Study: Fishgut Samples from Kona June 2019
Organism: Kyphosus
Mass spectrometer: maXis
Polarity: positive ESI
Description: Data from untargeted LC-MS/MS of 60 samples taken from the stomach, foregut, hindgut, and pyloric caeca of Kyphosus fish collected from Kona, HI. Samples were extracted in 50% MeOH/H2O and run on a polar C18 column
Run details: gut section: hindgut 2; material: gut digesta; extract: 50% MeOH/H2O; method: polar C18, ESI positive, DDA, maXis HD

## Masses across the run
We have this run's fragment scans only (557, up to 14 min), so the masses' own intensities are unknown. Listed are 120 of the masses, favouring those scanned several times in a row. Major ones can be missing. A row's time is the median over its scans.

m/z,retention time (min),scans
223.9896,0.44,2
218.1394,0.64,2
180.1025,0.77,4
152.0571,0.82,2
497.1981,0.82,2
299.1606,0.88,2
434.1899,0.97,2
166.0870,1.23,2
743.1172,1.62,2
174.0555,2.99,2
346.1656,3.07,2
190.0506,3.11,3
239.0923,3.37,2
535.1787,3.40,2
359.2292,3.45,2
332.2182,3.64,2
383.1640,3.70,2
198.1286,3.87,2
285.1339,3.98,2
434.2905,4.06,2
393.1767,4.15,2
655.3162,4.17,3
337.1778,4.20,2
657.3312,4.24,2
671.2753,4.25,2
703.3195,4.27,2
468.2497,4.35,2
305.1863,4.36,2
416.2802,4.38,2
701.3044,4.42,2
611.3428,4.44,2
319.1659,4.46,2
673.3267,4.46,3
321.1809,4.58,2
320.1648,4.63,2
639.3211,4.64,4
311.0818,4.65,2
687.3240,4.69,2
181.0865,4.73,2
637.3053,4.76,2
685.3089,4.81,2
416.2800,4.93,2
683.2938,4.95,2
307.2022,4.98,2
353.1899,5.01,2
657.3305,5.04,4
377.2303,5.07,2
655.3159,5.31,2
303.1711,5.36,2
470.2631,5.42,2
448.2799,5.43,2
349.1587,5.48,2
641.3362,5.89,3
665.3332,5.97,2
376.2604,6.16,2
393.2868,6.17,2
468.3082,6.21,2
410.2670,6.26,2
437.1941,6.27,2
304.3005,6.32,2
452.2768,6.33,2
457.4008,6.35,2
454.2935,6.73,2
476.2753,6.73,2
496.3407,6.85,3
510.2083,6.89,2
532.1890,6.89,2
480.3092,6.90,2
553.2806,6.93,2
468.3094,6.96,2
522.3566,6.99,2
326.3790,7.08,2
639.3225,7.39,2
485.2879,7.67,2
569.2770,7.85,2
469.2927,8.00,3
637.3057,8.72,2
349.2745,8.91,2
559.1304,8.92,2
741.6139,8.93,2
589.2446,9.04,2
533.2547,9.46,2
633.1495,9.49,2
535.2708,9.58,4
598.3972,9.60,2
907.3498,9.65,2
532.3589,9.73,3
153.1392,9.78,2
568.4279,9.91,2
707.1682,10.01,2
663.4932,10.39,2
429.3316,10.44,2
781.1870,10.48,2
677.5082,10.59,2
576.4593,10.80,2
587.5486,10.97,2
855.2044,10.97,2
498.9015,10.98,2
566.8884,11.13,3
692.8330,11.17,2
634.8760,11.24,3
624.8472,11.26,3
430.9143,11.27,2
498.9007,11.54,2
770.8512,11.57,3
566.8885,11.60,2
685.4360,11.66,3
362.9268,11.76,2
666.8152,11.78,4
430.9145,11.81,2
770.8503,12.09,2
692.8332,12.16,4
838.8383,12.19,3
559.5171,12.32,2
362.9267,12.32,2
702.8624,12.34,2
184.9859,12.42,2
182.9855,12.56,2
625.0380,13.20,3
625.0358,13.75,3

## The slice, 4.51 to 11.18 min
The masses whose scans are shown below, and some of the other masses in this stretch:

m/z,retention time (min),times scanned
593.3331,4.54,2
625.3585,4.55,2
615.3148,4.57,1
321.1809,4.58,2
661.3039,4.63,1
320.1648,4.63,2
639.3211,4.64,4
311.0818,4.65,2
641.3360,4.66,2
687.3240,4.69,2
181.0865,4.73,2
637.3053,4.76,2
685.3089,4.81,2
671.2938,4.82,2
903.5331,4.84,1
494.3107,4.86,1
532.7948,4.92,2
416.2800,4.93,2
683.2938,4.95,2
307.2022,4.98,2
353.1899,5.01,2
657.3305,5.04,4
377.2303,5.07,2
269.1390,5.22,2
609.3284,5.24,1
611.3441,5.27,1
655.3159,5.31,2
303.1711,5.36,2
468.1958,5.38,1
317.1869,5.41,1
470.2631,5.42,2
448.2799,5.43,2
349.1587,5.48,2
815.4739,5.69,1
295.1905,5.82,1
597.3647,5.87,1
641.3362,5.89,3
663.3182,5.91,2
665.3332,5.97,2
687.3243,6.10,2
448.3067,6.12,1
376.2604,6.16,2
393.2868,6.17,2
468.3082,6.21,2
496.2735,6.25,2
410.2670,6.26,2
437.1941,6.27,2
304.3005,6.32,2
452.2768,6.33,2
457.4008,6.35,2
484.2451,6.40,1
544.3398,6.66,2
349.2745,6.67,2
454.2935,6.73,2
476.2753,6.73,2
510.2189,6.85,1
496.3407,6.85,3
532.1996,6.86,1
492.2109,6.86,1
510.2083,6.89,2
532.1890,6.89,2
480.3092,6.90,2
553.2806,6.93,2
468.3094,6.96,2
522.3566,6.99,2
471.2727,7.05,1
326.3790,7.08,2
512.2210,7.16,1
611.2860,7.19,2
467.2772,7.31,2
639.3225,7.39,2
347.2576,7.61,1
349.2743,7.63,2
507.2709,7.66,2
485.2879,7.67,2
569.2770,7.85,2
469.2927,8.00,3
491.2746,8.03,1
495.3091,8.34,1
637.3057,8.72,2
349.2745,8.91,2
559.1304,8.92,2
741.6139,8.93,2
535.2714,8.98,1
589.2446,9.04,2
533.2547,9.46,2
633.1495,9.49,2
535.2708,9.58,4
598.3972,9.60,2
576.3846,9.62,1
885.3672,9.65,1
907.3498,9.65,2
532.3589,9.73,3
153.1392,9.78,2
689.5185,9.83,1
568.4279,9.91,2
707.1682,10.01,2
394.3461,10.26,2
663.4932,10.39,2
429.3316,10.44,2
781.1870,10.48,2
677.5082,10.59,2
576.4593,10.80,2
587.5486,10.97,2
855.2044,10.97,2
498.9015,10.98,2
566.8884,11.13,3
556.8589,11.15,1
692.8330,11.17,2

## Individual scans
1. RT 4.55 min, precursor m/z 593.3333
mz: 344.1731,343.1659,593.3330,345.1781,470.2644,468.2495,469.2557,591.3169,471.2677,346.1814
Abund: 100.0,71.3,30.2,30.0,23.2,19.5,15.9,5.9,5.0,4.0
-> Ion C33H45N4O6+, likely [M+H]+ of C33H44N4O6; structure open.
Peak assignments:
- 343.1659 = C19H23N2O4+
- 344.1731 = C19H24N2O4+•
- 468.2495 = C26H34N3O5+
- 469.2557 = C26H35N3O5+•
- 470.2644 = C26H36N3O5+
- 593.3330 = C33H45N4O6+ precursor
Structure candidates for C33H44N4O6 [M+H]+, most likely first:
- CCC1=C(C)C(=O)NC1CC1=NC(=Cc2[nH]c(CC3NC(=O)C(CC)C3C)c(C)c2CCC(=O)O)C(CCC(=O)O)=C1C (in silico), p=12%
- CCC=C(C)C(Cc1[nH]c(C=C2N=C(CC3NC(=O)C(C)=C3CC)C(C)=C2CCC(=O)O)c(CCC(=O)O)c1C)NC=O, p=4%
- something else, p=84%

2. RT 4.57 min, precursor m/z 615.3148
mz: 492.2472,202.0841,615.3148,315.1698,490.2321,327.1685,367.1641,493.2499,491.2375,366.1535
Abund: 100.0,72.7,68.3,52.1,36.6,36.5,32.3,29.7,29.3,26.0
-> Appears at about the same time as scan 1, and the two masses fit one molecule, C33H44N4O6, as [M+H]+ there and [M+Na]+ here. [M+Na]+ of C33H44N4O6; best candidate, uncertain: Urobilinogen, CCC1=C(C)C(Cc2[nH]c(Cc3[nH]c(CC4NC(=O)C(C)=C4CC)c(C)c3CCC(=O)O)c(CCC(=O)O)c2C)NC1=O. Class: Tetrapyrroles and derivatives.
Peak assignments:
- 202.0841 = C10H13NNaO2+
- 491.2375 = C26H34N3NaO5+•
- 492.2472 = C26H35N3NaO5+
- 615.3148 = C33H44N4NaO6+ precursor
Structure candidates for C33H44N4O6 [M+Na]+, most likely first:
- Urobilinogen, CCC1=C(C)C(Cc2[nH]c(Cc3[nH]c(CC4NC(=O)C(C)=C4CC)c(C)c3CCC(=O)O)c(CCC(=O)O)c2C)NC1=O, p=52%
- CCC1=C(C)C(Cc2[nH]c(Cc3[nH]c(CC4NC(=O)C(CC)=C4C)c(C)c3CCC(=O)O)c(CCC(=O)O)c2C)NC1=O, p=7%
- something else, p=41%

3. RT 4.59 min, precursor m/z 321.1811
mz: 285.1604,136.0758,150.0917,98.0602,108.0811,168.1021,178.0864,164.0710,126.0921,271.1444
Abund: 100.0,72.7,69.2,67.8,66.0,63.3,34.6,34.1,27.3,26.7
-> Ion C17H25N2O4+, likely [M+H]+ of C17H24N2O4; structure open.
Peak assignments:
- 98.0602 = C5H8NO+
- 108.0811 = C7H10N+
- 126.0921 = C7H12NO+
- 136.0758 = C8H10NO+
- 150.0917 = C9H12NO+
- 164.0710 = C9H10NO2+
- 168.1021 = C9H14NO2+
- 178.0864 = C10H12NO2+
- 271.1444 = C16H19N2O2+
- 285.1604 = C17H21N2O2+ loss of 2 H2O

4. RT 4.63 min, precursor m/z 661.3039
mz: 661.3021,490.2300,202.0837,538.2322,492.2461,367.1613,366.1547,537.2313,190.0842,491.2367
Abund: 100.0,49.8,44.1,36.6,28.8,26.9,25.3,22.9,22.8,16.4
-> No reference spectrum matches. No formula scored well.

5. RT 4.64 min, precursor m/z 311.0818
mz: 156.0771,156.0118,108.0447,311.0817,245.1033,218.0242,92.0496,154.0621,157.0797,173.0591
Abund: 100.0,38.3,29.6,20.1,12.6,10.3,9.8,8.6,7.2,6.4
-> [M+H]+ of C12H14N4O4S, probably Sulfadimethoxine, COc1cc(NS(=O)(=O)c2ccc(N)cc2)nc(OC)n1.
Peak assignments:
- 92.0496 = C6H6N+ (piece *c1ccc(N)cc1)
- 108.0447 = C6H6NO+
- 154.0621 = C6H8N3O2+ (piece *Nc1cc(OC)nc(OC)n1)
- 156.0118 = C6H6NO2S+ (piece *S(=O)(=O)c1ccc(N)cc1)
- 156.0771 = C6H10N3O2+ (piece *Nc1cc(OC)nc(OC)n1)
- 218.0242 = C6H8N3O4S+ (piece *S(=O)(=O)Nc1cc(OC)nc(OC)n1)
- 245.1033 = C12H13N4O2+ loss of H2O2S
- 311.0817 = C12H15N4O4S+ precursor
Structure candidates for C12H14N4O4S [M+H]+, most likely first:
- Sulfadimethoxine, COc1cc(NS(=O)(=O)c2ccc(N)cc2)nc(OC)n1, p=79%
- sulphamoprine, COc1cc(OC)nc(NS(=O)(=O)c2ccc(N)cc2)n1, p=9%
- Sulfadoxine, COc1ncnc(NS(=O)(=O)c2ccc(N)cc2)c1OC, p=5%
- something else, p=7%

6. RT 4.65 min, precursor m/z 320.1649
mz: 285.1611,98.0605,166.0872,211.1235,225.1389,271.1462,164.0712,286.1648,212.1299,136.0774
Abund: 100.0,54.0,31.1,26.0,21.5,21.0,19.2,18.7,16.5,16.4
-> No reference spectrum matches. No formula scored well.

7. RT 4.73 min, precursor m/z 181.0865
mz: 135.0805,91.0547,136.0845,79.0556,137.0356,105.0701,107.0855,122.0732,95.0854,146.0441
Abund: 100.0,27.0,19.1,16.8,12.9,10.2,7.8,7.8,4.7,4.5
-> Ion C10H13O3+, likely [M+H]+ of C10H12O3; structure open.
Peak assignments:
- 91.0547 = C7H7+ loss of C3H6O3
- 95.0854 = C7H11+ loss of C3H2O3
- 105.0701 = C8H9+ loss of C2H4O3
- 107.0855 = C8H11+ loss of C2H2O3
- 135.0805 = C9H11O+ loss of CH2O2
Structure candidates for C10H12O3 [M+H]+, most likely first:
- 2-(4-hydroxy-3,5-dimethylphenyl)acetic acid, Cc1cc(CC(=O)O)cc(C)c1O, p=7%
- 2-(3-hydroxy-4,5-dimethylphenyl)acetic acid, Cc1cc(CC(=O)O)cc(O)c1C, p=3%
- something else, p=90%

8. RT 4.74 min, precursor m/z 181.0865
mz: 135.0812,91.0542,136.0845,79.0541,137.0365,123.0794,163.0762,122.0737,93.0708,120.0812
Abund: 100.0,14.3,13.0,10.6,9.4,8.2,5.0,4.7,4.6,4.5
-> The ion is C10H13O3+.
Peak assignments:
- 79.0541 = C6H7+
- 91.0542 = C7H7+ loss of C3H6O3
- 93.0708 = C7H9+ loss of C3H4O3
- 135.0812 = C9H11O+ loss of CH2O2
- 163.0762 = C10H11O2+ loss of H2O

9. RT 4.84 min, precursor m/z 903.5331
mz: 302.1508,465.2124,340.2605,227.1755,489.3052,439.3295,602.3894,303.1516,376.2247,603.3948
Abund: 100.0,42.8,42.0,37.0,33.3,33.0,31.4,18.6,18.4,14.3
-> Tentative composition C48H71N8O9+.
Peak assignments:
- 227.1755 = C12H23N2O2+
- 302.1508 = C16H20N3O3+
- 340.2605 = C18H34N3O3+

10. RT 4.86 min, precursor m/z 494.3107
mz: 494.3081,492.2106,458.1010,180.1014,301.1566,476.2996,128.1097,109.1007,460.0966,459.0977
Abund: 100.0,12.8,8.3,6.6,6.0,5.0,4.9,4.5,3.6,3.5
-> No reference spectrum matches. No formula scored well. Mass differences fit H2O to 476.2996. Low-mass fragments fit 109.1007 C8H13+.

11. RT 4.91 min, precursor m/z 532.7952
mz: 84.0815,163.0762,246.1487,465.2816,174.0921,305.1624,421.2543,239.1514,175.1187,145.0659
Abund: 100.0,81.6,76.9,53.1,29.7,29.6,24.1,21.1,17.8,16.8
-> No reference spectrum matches. No formula scored well. Low-mass fragments fit 84.0815 C5H10N+.

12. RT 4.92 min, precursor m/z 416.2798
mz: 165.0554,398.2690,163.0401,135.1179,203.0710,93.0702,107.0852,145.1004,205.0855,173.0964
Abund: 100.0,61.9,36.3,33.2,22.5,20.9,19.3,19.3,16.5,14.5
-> The ion is C25H38NO4+.
Peak assignments:
- 93.0702 = C7H9+
- 107.0852 = C8H11+
- 135.1179 = C10H15+
- 163.0401 = C9H7O3+
- 165.0554 = C9H9O3+
- 173.0964 = C12H13O+
- 203.0710 = C12H11O3+
- 205.0855 = C12H13O3+
- 398.2690 = C25H36NO3+ loss of H2O

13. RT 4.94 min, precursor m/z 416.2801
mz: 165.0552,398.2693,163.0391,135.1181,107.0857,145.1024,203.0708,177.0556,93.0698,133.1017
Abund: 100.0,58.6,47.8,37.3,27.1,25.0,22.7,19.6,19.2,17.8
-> The ion is C25H38NO4+.
Peak assignments:
- 93.0698 = C7H9+
- 107.0857 = C8H11+
- 133.1017 = C10H13+
- 135.1181 = C10H15+
- 145.1024 = C11H13+
- 163.0391 = C9H7O3+
- 165.0552 = C9H9O3+
- 177.0556 = C10H9O3+
- 203.0708 = C12H11O3+
- 398.2693 = C25H36NO3+ loss of H2O

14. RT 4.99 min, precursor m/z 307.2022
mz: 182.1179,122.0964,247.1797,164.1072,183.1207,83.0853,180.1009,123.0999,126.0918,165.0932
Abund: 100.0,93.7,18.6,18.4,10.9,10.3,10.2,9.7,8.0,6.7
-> Tentative composition C17H27N2O3+.
Peak assignments:
- 83.0853 = C6H11+
- 122.0964 = C8H12N+
- 126.0918 = C7H12NO+
- 164.1072 = C10H14NO+
- 182.1179 = C10H16NO2+
- 247.1797 = C15H23N2O+ loss of C2H4O2

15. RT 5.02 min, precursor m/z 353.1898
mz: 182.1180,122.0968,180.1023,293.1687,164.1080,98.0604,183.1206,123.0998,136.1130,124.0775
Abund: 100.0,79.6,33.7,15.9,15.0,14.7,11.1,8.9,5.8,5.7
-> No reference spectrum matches. Candidate ion formulas, none certain: C18H29N2O3S+, score 0.35. Mass differences fit C2H4O2 to 293.1687. Low-mass fragments fit 164.1080 C10H14NO+, 136.1130 C9H14N+, 122.0968 C8H12N+.

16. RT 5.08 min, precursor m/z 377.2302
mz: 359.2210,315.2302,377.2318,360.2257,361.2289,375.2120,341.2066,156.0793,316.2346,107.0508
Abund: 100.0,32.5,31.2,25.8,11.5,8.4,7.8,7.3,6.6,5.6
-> [M+Na]+ of C20H34O5; best candidate, uncertain: dinoprost, CCCCCC(O)C=CC1C(O)CC(O)C1CC=CCCCC(=O)O. Class: Fatty Acyls.
Peak assignments:
- 315.2302 = C19H32NaO2+ loss of CH2O3
- 359.2210 = C20H32NaO4+ loss of H2O
- 377.2318 = C20H34NaO5+ precursor
Structure candidates for C20H34O5 [M+Na]+, most likely first:
- dinoprost, CCCCCC(O)C=CC1C(O)CC(O)C1CC=CCCCC(=O)O, p=65%
- 5-F2c-IsoP, CCCCCC=CCC1C(O)CC(O)C1C=CC(O)CCCC(=O)O, p=5%
- CCCCCC1C(=O)CC(O)C1C=CC(O)CCCCCCC(=O)O, p=4%
- CCC(O)C=CC1C(O)CC(O)C1CC=CCCCCCCC(=O)O, p=4%
- something else, p=22%

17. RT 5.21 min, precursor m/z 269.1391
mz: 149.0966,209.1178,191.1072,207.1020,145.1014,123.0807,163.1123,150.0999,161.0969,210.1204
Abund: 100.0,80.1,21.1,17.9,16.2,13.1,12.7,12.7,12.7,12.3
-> The ion is C14H21O5+.
Peak assignments:
- 123.0807 = C8H11O+
- 145.1014 = C11H13+
- 149.0966 = C10H13O+
- 161.0969 = C11H13O+
- 163.1123 = C11H15O+
- 191.1072 = C12H15O2+ loss of C2H6O3
- 207.1020 = C12H15O3+ loss of C2H6O2
- 209.1178 = C12H17O3+ loss of C2H4O2

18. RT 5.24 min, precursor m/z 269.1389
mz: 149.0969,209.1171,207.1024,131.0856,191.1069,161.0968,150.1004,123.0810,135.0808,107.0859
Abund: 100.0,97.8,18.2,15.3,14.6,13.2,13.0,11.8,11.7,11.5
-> Ion C14H21O5+, likely [M+H]+ of C14H20O5; structure open.
Peak assignments:
- 107.0859 = C8H11+
- 123.0810 = C8H11O+
- 131.0856 = C10H11+
- 135.0808 = C9H11O+
- 149.0969 = C10H13O+
- 161.0968 = C11H13O+
- 191.1069 = C12H15O2+ loss of C2H6O3
- 207.1024 = C12H15O3+ loss of C2H6O2
- 209.1171 = C12H17O3+ loss of C2H4O2
Structure candidates for C14H20O5 [M+H]+, most likely first:
- 3,4-dimethyl-5-carboxyethyl-2-furanpentanoic acid, Cc1c(CCCCC(=O)O)oc(CCC(=O)O)c1C, p=38%
- CC(=O)C1CCC(C)C2CCC3(C)OOC12C(=O)O3, p=10%
- 2-[2-(carboxymethyl)-5-hydroxy-2-adamantyl]acetic acid, O=C(O)CC1(CC(=O)O)C2CC3CC1CC(O)(C3)C2, p=5%
- CC1CCC2CC(=O)OC3OC4(C)CCC1C23OO4, p=4%
- something else, p=43%

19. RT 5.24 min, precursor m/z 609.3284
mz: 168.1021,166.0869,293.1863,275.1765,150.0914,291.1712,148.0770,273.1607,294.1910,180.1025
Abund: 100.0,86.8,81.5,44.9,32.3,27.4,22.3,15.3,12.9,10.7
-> The ion is C33H45N4O7+.
Peak assignments:
- 148.0770 = C9H10NO+
- 150.0914 = C9H12NO+
- 166.0869 = C9H12NO2+
- 168.1021 = C9H14NO2+
- 180.1025 = C10H14NO2+
- 273.1607 = C16H21N2O2+
- 275.1765 = C16H23N2O2+
- 291.1712 = C16H23N2O3+
- 293.1863 = C16H25N2O3+

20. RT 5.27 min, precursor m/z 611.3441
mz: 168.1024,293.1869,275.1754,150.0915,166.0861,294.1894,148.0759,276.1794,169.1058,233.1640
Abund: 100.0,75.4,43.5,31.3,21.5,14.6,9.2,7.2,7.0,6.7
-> Tentative composition C33H47N4O7+. Class: Tetrapyrroles and derivatives.
Peak assignments:
- 148.0759 = C9H10NO+
- 150.0915 = C9H12NO+
- 166.0861 = C9H12NO2+
- 168.1024 = C9H14NO2+
- 233.1640 = C14H21N2O+
- 275.1754 = C16H23N2O2+
- 293.1869 = C16H25N2O3+

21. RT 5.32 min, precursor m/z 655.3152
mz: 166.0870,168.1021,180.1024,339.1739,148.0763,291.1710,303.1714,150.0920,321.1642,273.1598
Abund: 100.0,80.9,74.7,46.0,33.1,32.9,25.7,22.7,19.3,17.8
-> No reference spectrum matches. No formula scored well. Low-mass fragments fit 150.0920 C9H12NO+.

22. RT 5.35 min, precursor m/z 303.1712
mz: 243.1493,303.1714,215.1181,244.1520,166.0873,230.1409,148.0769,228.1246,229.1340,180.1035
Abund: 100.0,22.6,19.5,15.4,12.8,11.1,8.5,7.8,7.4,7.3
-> The ion is C17H23N2O3+. Class: Tetrapyrroles and derivatives.
Peak assignments:
- 148.0769 = C9H10NO+
- 166.0873 = C9H12NO2+
- 180.1035 = C10H14NO2+
- 215.1181 = C13H15N2O+ loss of C4H8O2
- 229.1340 = C14H17N2O+ loss of C3H6O2
- 230.1409 = C14H18N2O+•
- 243.1493 = C15H19N2O+ loss of C2H4O2
- 303.1714 = C17H23N2O3+ precursor

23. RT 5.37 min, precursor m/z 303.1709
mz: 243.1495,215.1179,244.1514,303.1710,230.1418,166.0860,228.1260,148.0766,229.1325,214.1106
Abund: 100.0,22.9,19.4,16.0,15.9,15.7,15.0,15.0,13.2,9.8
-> Tentatively CCC1=C(C)C(=O)NC1=Cc1[nH]c(C)c(CCC(=O)O)c1C or a related isomer (C17H22N2O3, [M+H]+).
Peak assignments:
- 148.0766 = C9H10NO+
- 166.0860 = C9H12NO2+
- 215.1179 = C13H15N2O+ loss of C4H8O2
- 228.1260 = C14H16N2O+•
- 230.1418 = C14H18N2O+•
- 243.1495 = C15H19N2O+ loss of C2H4O2
- 303.1710 = C17H23N2O3+ precursor
Structure candidates for C17H22N2O3 [M+H]+, most likely first:
- CCC1=C(C)C(=O)NC1=Cc1[nH]c(C)c(CCC(=O)O)c1C, p=20%
- CCC1=C(CC)C(=Cc2[nH]cc(CCC(=O)O)c2C)NC1=O, p=4%
- CCC1=C(C)C(=O)NC1=Cc1cc(C)c(CCCC(=O)O)[nH]1, p=3%
- something else, p=73%

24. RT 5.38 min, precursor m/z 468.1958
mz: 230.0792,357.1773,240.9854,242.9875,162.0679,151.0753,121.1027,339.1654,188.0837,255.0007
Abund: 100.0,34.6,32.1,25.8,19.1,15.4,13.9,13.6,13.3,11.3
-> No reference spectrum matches. No formula scored well.

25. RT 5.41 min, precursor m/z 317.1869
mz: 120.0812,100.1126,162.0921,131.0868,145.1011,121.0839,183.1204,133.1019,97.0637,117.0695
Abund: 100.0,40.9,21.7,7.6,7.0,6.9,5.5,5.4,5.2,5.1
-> Tentative composition C18H25N2O3+.
Peak assignments:
- 100.1126 = C6H14N+
- 117.0695 = C9H9+
- 120.0812 = C8H10N+
- 131.0868 = C10H11+
- 133.1019 = C10H13+
- 145.1011 = C11H13+
- 162.0921 = C10H12NO+

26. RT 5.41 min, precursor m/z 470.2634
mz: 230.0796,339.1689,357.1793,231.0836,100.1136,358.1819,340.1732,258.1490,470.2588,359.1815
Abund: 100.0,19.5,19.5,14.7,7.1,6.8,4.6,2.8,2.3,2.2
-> Ion C24H37N3NaO5+, likely [M+Na]+ of C24H37N3O5; structure open.
Peak assignments:
- 230.0796 = C11H13NNaO3+
- 339.1689 = C18H24N2NaO3+
- 357.1793 = C18H26N2NaO4+
- 470.2588 = C24H37N3NaO5+ precursor

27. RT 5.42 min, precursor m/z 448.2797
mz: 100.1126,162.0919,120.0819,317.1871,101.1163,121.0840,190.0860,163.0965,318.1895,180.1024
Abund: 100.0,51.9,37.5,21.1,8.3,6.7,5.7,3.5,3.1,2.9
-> Comes out with scan 26, and together they fit one molecule, C24H37N3O5, as [M+Na]+ there and [M+H]+ here. So this ion is probably C24H38N3O5+.
Peak assignments:
- 100.1126 = C6H14N+
- 120.0819 = C8H10N+
- 162.0919 = C10H12NO+
- 190.0860 = C11H12NO2+
- 317.1871 = C18H25N2O3+

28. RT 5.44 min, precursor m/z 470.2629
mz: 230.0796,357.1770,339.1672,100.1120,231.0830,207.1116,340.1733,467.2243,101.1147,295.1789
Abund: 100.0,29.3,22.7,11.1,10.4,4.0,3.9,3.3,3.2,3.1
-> Ion C24H37N3NaO5+, likely [M+Na]+ of C24H37N3O5; structure open. Class: Carboxylic acids and derivatives.
Peak assignments:
- 100.1120 = C6H14N+
- 207.1116 = C9H16N2NaO2+
- 230.0796 = C11H13NNaO3+
- 339.1672 = C18H24N2NaO3+

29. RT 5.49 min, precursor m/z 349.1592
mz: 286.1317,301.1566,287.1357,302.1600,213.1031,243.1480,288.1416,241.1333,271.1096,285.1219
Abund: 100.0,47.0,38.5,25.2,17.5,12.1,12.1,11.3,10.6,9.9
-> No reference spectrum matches. Candidate ion formulas, none certain: C18H25N2O3S+, score 0.30. Mass differences fit CH4S to 301.1566.

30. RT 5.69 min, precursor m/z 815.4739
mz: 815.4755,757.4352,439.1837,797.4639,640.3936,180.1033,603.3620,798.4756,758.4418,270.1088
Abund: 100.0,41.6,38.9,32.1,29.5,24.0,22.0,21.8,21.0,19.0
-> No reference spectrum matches. No formula scored well. Mass differences fit H2O to 797.4639.

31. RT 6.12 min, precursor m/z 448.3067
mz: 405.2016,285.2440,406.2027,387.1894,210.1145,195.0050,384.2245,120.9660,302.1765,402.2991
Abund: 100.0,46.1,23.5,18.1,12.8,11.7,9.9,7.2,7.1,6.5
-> Tentative composition C26H42NO5+. Some main peaks are unassigned, so the spectrum may be mixed.

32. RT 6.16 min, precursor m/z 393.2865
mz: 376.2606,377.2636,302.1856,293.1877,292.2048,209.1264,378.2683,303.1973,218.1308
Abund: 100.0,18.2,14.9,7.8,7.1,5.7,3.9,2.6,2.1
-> [M+NH4]+ of C21H33N3O3; best candidate, uncertain: CC(C)(C)C(=O)Nc1cc(NC(=O)C(C)(C)C)cc(NC(=O)C(C)(C)C)c1.
Peak assignments:
- 293.1877 = C16H25N2O3+
- 376.2606 = C21H34N3O3+ loss of NH3
Structure candidates for C21H33N3O3 [M+NH4]+, most likely first:
- CC(C)(C)C(=O)Nc1cc(NC(=O)C(C)(C)C)cc(NC(=O)C(C)(C)C)c1, p=67%
- N-[3,5-bis(2-methylbutanoylamino)phenyl]-2-methylbutanamide, CCC(C)C(=O)Nc1cc(NC(=O)C(C)CC)cc(NC(=O)C(C)CC)c1, p=5%
- something else, p=28%

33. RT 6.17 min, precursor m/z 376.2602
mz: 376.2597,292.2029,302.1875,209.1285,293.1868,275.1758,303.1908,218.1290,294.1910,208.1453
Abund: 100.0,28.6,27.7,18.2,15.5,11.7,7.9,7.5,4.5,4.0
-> Appears at about the same time as scan 32, and together they fit one molecule, C21H33N3O3, as [M+NH4]+ there and [M+H]+ here. So this ion is probably C21H34N3O3+.
Peak assignments:
- 208.1453 = C11H18N3O+
- 209.1285 = C11H17N2O2+
- 218.1290 = C12H16N3O+
- 275.1758 = C16H23N2O2+
- 292.2029 = C16H26N3O2+ loss of C5H8O
- 293.1868 = C16H25N2O3+ loss of C5H9N
- 302.1875 = C17H24N3O2+ loss of C4H10O
- 376.2597 = C21H34N3O3+ precursor

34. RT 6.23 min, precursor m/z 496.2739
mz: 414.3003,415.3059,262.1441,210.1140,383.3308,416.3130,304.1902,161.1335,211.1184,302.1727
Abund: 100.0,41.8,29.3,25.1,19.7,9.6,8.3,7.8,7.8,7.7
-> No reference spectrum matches. No formula scored well. Low-mass fragments fit 161.1335 C12H17+.

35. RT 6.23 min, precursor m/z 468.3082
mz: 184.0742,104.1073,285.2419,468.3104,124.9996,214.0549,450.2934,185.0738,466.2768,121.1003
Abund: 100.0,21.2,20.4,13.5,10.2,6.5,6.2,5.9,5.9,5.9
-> LPC 14:0, C22H46NO7P, [M+H]+; lysophosphatidylcholine by its class-specific fragments.
Peak assignments:
- 104.1073 = C5H14NO+
- 124.9996 = C2H6O4P+
- 184.0742 = C5H15NO4P+
- 285.2419 = C17H33O3+
- 468.3104 = C22H47NO7P+ precursor

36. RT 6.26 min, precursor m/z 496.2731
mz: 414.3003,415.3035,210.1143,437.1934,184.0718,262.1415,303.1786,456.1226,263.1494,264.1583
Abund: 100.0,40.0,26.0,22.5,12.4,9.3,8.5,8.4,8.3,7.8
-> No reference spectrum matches. No formula scored well.

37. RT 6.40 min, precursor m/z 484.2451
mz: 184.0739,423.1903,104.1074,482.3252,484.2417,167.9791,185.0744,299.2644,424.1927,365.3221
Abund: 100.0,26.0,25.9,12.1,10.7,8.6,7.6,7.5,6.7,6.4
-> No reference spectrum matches. No formula scored well. Low-mass fragments fit 104.1074 C5H14NO+.

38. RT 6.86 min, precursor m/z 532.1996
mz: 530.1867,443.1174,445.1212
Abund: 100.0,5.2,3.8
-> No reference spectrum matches. Candidate ion formulas, none certain: C27H34NO8S+, score 0.10.

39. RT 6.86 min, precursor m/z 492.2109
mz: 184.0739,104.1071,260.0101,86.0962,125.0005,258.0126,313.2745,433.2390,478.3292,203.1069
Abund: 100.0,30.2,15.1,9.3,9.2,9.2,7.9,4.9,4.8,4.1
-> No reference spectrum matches. No formula scored well. Low-mass fragments fit 104.1071 C5H14NO+, 86.0962 C5H12N+.

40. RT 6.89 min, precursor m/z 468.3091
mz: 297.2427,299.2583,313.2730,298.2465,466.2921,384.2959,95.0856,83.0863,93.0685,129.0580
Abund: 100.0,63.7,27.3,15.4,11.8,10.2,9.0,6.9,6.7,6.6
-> The ion is C22H47NO7P+. A better scan would help confirm this.
Peak assignments:
- 83.0863 = C6H11+
- 95.0856 = C7H11+
- 297.2427 = C18H33O3+
- 299.2583 = C18H35O3+
- 313.2730 = C19H37O3+

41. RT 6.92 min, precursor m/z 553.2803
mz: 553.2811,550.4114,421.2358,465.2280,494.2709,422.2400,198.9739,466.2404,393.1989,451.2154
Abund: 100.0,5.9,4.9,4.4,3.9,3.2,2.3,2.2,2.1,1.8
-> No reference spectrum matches. No formula scored well. Mass differences fit C5H8O4 to 421.2358.

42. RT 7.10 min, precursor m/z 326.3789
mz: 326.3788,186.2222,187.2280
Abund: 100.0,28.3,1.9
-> Likely Didecyl-dimethylammonium, CCCCCCCCCC[N+](C)(C)CCCCCCCCCC or a close isomer (C22H48N, [M]+). A better scan would help confirm this.
Peak assignments:
- 186.2222 = C12H28N+
- 326.3788 = C22H48N+ precursor

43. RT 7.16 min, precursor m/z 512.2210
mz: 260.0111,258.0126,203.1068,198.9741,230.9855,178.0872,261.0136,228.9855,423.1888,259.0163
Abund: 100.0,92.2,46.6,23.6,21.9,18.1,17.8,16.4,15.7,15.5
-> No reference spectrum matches. No formula scored well.

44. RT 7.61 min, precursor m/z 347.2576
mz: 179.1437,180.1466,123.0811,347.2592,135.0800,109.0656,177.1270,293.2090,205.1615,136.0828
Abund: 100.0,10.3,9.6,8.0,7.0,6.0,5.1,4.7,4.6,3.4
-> Tentative composition C22H35O3+.
Peak assignments:
- 109.0656 = C7H9O+
- 123.0811 = C8H11O+
- 135.0800 = C9H11O+
- 177.1270 = C12H17O+
- 179.1437 = C12H19O+
- 347.2592 = C22H35O3+ precursor

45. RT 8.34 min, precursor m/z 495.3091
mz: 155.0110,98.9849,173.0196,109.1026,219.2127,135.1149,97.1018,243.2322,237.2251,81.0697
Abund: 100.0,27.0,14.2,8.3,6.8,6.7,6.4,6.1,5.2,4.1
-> Ion C24H48O8P+, likely [M+H]+ of C24H47O8P; structure open. Class: Glycerophospholipids.
Peak assignments:
- 81.0697 = C6H9+
- 97.1018 = C7H13+
- 98.9849 = H4O4P+
- 155.0110 = C3H8O5P+
- 219.2127 = C16H27+
- 243.2322 = C15H31O2+

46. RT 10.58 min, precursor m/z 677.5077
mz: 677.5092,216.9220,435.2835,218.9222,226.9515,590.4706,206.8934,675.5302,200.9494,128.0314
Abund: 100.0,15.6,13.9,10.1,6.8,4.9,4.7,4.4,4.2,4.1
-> Tentative composition C37H70N2NaO7+. The call may need more than this one scan.

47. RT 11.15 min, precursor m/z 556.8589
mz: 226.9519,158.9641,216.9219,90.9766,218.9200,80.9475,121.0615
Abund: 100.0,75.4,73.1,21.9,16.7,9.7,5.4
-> Likely inorganic or metal-containing ion.

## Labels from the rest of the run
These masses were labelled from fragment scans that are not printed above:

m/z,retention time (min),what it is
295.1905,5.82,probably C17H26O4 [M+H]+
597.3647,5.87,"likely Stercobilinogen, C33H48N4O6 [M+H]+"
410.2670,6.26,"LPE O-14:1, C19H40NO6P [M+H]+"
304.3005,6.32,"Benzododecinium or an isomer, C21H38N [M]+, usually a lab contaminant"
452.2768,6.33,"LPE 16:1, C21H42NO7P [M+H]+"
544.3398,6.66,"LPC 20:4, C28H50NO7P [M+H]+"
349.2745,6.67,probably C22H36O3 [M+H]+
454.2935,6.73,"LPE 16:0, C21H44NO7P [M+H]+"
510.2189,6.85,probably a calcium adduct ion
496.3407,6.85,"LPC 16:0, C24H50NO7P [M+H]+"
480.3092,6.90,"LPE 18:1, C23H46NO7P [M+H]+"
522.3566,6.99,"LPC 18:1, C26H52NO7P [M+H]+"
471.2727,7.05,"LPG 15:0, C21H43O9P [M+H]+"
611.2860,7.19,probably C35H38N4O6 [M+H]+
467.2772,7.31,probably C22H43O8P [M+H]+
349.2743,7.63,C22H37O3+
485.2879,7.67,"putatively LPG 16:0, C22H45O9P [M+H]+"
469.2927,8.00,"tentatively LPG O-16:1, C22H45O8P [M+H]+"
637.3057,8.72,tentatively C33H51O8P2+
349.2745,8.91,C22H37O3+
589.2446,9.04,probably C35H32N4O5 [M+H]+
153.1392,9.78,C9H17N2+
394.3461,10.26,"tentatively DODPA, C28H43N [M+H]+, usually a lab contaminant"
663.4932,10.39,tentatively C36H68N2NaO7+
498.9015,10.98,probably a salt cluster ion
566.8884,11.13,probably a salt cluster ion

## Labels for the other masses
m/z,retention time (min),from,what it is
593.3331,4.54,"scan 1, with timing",probably [M+H]+ of the molecule that gives 615.3148 (tentatively Urobilinogen)
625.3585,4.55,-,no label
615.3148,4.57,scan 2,"tentatively Urobilinogen, C33H44N4O6 [M+Na]+"
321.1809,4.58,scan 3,probably C17H24N2O4 [M+H]+
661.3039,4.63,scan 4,no label
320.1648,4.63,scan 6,no label
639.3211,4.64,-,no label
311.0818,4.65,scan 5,"likely Sulfadimethoxine, C12H14N4O4S [M+H]+, often an added standard"
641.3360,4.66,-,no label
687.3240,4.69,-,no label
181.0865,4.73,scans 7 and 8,probably C10H12O3 [M+H]+
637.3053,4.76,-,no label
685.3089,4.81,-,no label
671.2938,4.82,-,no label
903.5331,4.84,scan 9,tentatively C48H71N8O9+
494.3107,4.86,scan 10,no label
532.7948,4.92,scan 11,no label
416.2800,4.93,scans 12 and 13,C25H38NO4+
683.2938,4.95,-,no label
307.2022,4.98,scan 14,tentatively C17H27N2O3+
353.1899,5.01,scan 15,no label
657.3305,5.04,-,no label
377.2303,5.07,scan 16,"tentatively dinoprost, C20H34O5 [M+Na]+"
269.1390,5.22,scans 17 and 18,probably C14H20O5 [M+H]+
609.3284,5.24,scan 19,C33H45N4O7+
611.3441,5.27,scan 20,tentatively C33H47N4O7+
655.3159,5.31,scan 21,no label
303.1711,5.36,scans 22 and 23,"tentatively CCC1=C(C)C(=O)NC1=Cc1[nH]c(C)c(CCC(=O)O)c1C or an isomer, C17H22N2O3 [M+H]+"
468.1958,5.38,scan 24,no label
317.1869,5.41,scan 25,tentatively C18H25N2O3+
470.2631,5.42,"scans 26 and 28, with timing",probably [M+Na]+ of the molecule that gives 448.2799 (C24H37N3O5)
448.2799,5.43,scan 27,probably C24H37N3O5 [M+H]+
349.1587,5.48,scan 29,no label
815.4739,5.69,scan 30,no label
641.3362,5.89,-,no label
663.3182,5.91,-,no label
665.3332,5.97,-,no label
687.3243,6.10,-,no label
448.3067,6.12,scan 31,tentatively C26H42NO5+ (the spectrum may be mixed)
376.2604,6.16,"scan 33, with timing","probably [M+H]+ of the molecule that gives 393.2868 (C21H33N3O3), usually a lab contaminant"
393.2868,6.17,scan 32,"tentatively CC(C)(C)C(=O)Nc1cc(NC(=O)C(C)(C)C)cc(NC(=O)C(C)(C)C)c1, C21H33N3O3 [M+NH4]+, usually a lab contaminant"
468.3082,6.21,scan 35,"LPC 14:0, C22H46NO7P [M+H]+"
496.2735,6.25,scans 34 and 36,no label
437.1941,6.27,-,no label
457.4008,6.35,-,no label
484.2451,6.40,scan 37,no label
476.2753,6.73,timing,probably [M+Na]+ of the molecule that gives 454.2935 (LPE 16:0)
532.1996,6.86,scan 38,no label
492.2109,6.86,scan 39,no label
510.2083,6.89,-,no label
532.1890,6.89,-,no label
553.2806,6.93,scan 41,no label
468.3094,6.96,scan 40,probably C22H47NO7P+
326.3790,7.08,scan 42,"likely Didecyl-dimethylammonium or an isomer, C22H48N [M]+, usually a lab contaminant"
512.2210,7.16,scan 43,no label
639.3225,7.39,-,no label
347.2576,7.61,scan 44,tentatively C22H35O3+
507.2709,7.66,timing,probably [M+Na]+ of the molecule that gives 485.2879 (putatively LPG 16:0)
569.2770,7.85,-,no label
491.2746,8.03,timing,probably [M+Na]+ of the molecule that gives 469.2927 (tentatively LPG O-16:1)
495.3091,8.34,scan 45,probably C24H47O8P [M+H]+
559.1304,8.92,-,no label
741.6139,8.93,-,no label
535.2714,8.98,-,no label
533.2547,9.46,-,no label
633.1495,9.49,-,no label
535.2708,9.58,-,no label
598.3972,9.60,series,"probably an ethoxylated polymer, in a series with steps of C2H4O"
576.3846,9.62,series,"probably an ethoxylated polymer, in a series with steps of C2H4O"
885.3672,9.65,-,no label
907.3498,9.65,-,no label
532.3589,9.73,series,"probably an ethoxylated polymer, in a series with steps of C2H4O"
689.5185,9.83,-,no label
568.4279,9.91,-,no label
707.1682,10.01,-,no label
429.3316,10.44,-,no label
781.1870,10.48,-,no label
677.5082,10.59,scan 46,tentatively C37H70N2NaO7+
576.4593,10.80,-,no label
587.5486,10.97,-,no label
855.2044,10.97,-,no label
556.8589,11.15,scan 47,probably an inorganic or metal-containing ion
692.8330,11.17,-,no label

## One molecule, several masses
- At 4.57 min, 2 masses probably come from one molecule, tentatively Urobilinogen (C33H44N4O6): 615.3148 [M+Na]+ and 593.3331 [M+H]+.
- At 5.43 min, 2 masses probably come from one molecule, C24H37N3O5: 448.2799 [M+H]+ and 470.2631 [M+Na]+.
- At 6.17 min, 2 masses probably come from one molecule, tentatively CC(C)(C)C(=O)Nc1cc(NC(=O)C(C)(C)C)cc(NC(=O)C(C)(C)C)c1 (C21H33N3O3), usually a lab contaminant: 393.2868 [M+NH4]+ and 376.2604 [M+H]+.
- At 6.73 min, 2 masses probably come from one molecule, LPE 16:0 (C21H44NO7P): 454.2935 [M+H]+ and 476.2753 [M+Na]+.
- At 7.67 min, 2 masses probably come from one molecule, putatively LPG 16:0 (C22H45O9P): 485.2879 [M+H]+ and 507.2709 [M+Na]+.
- At 8.00 min, 2 masses probably come from one molecule, tentatively LPG O-16:1 (C22H45O8P): 469.2927 [M+H]+ and 491.2746 [M+Na]+.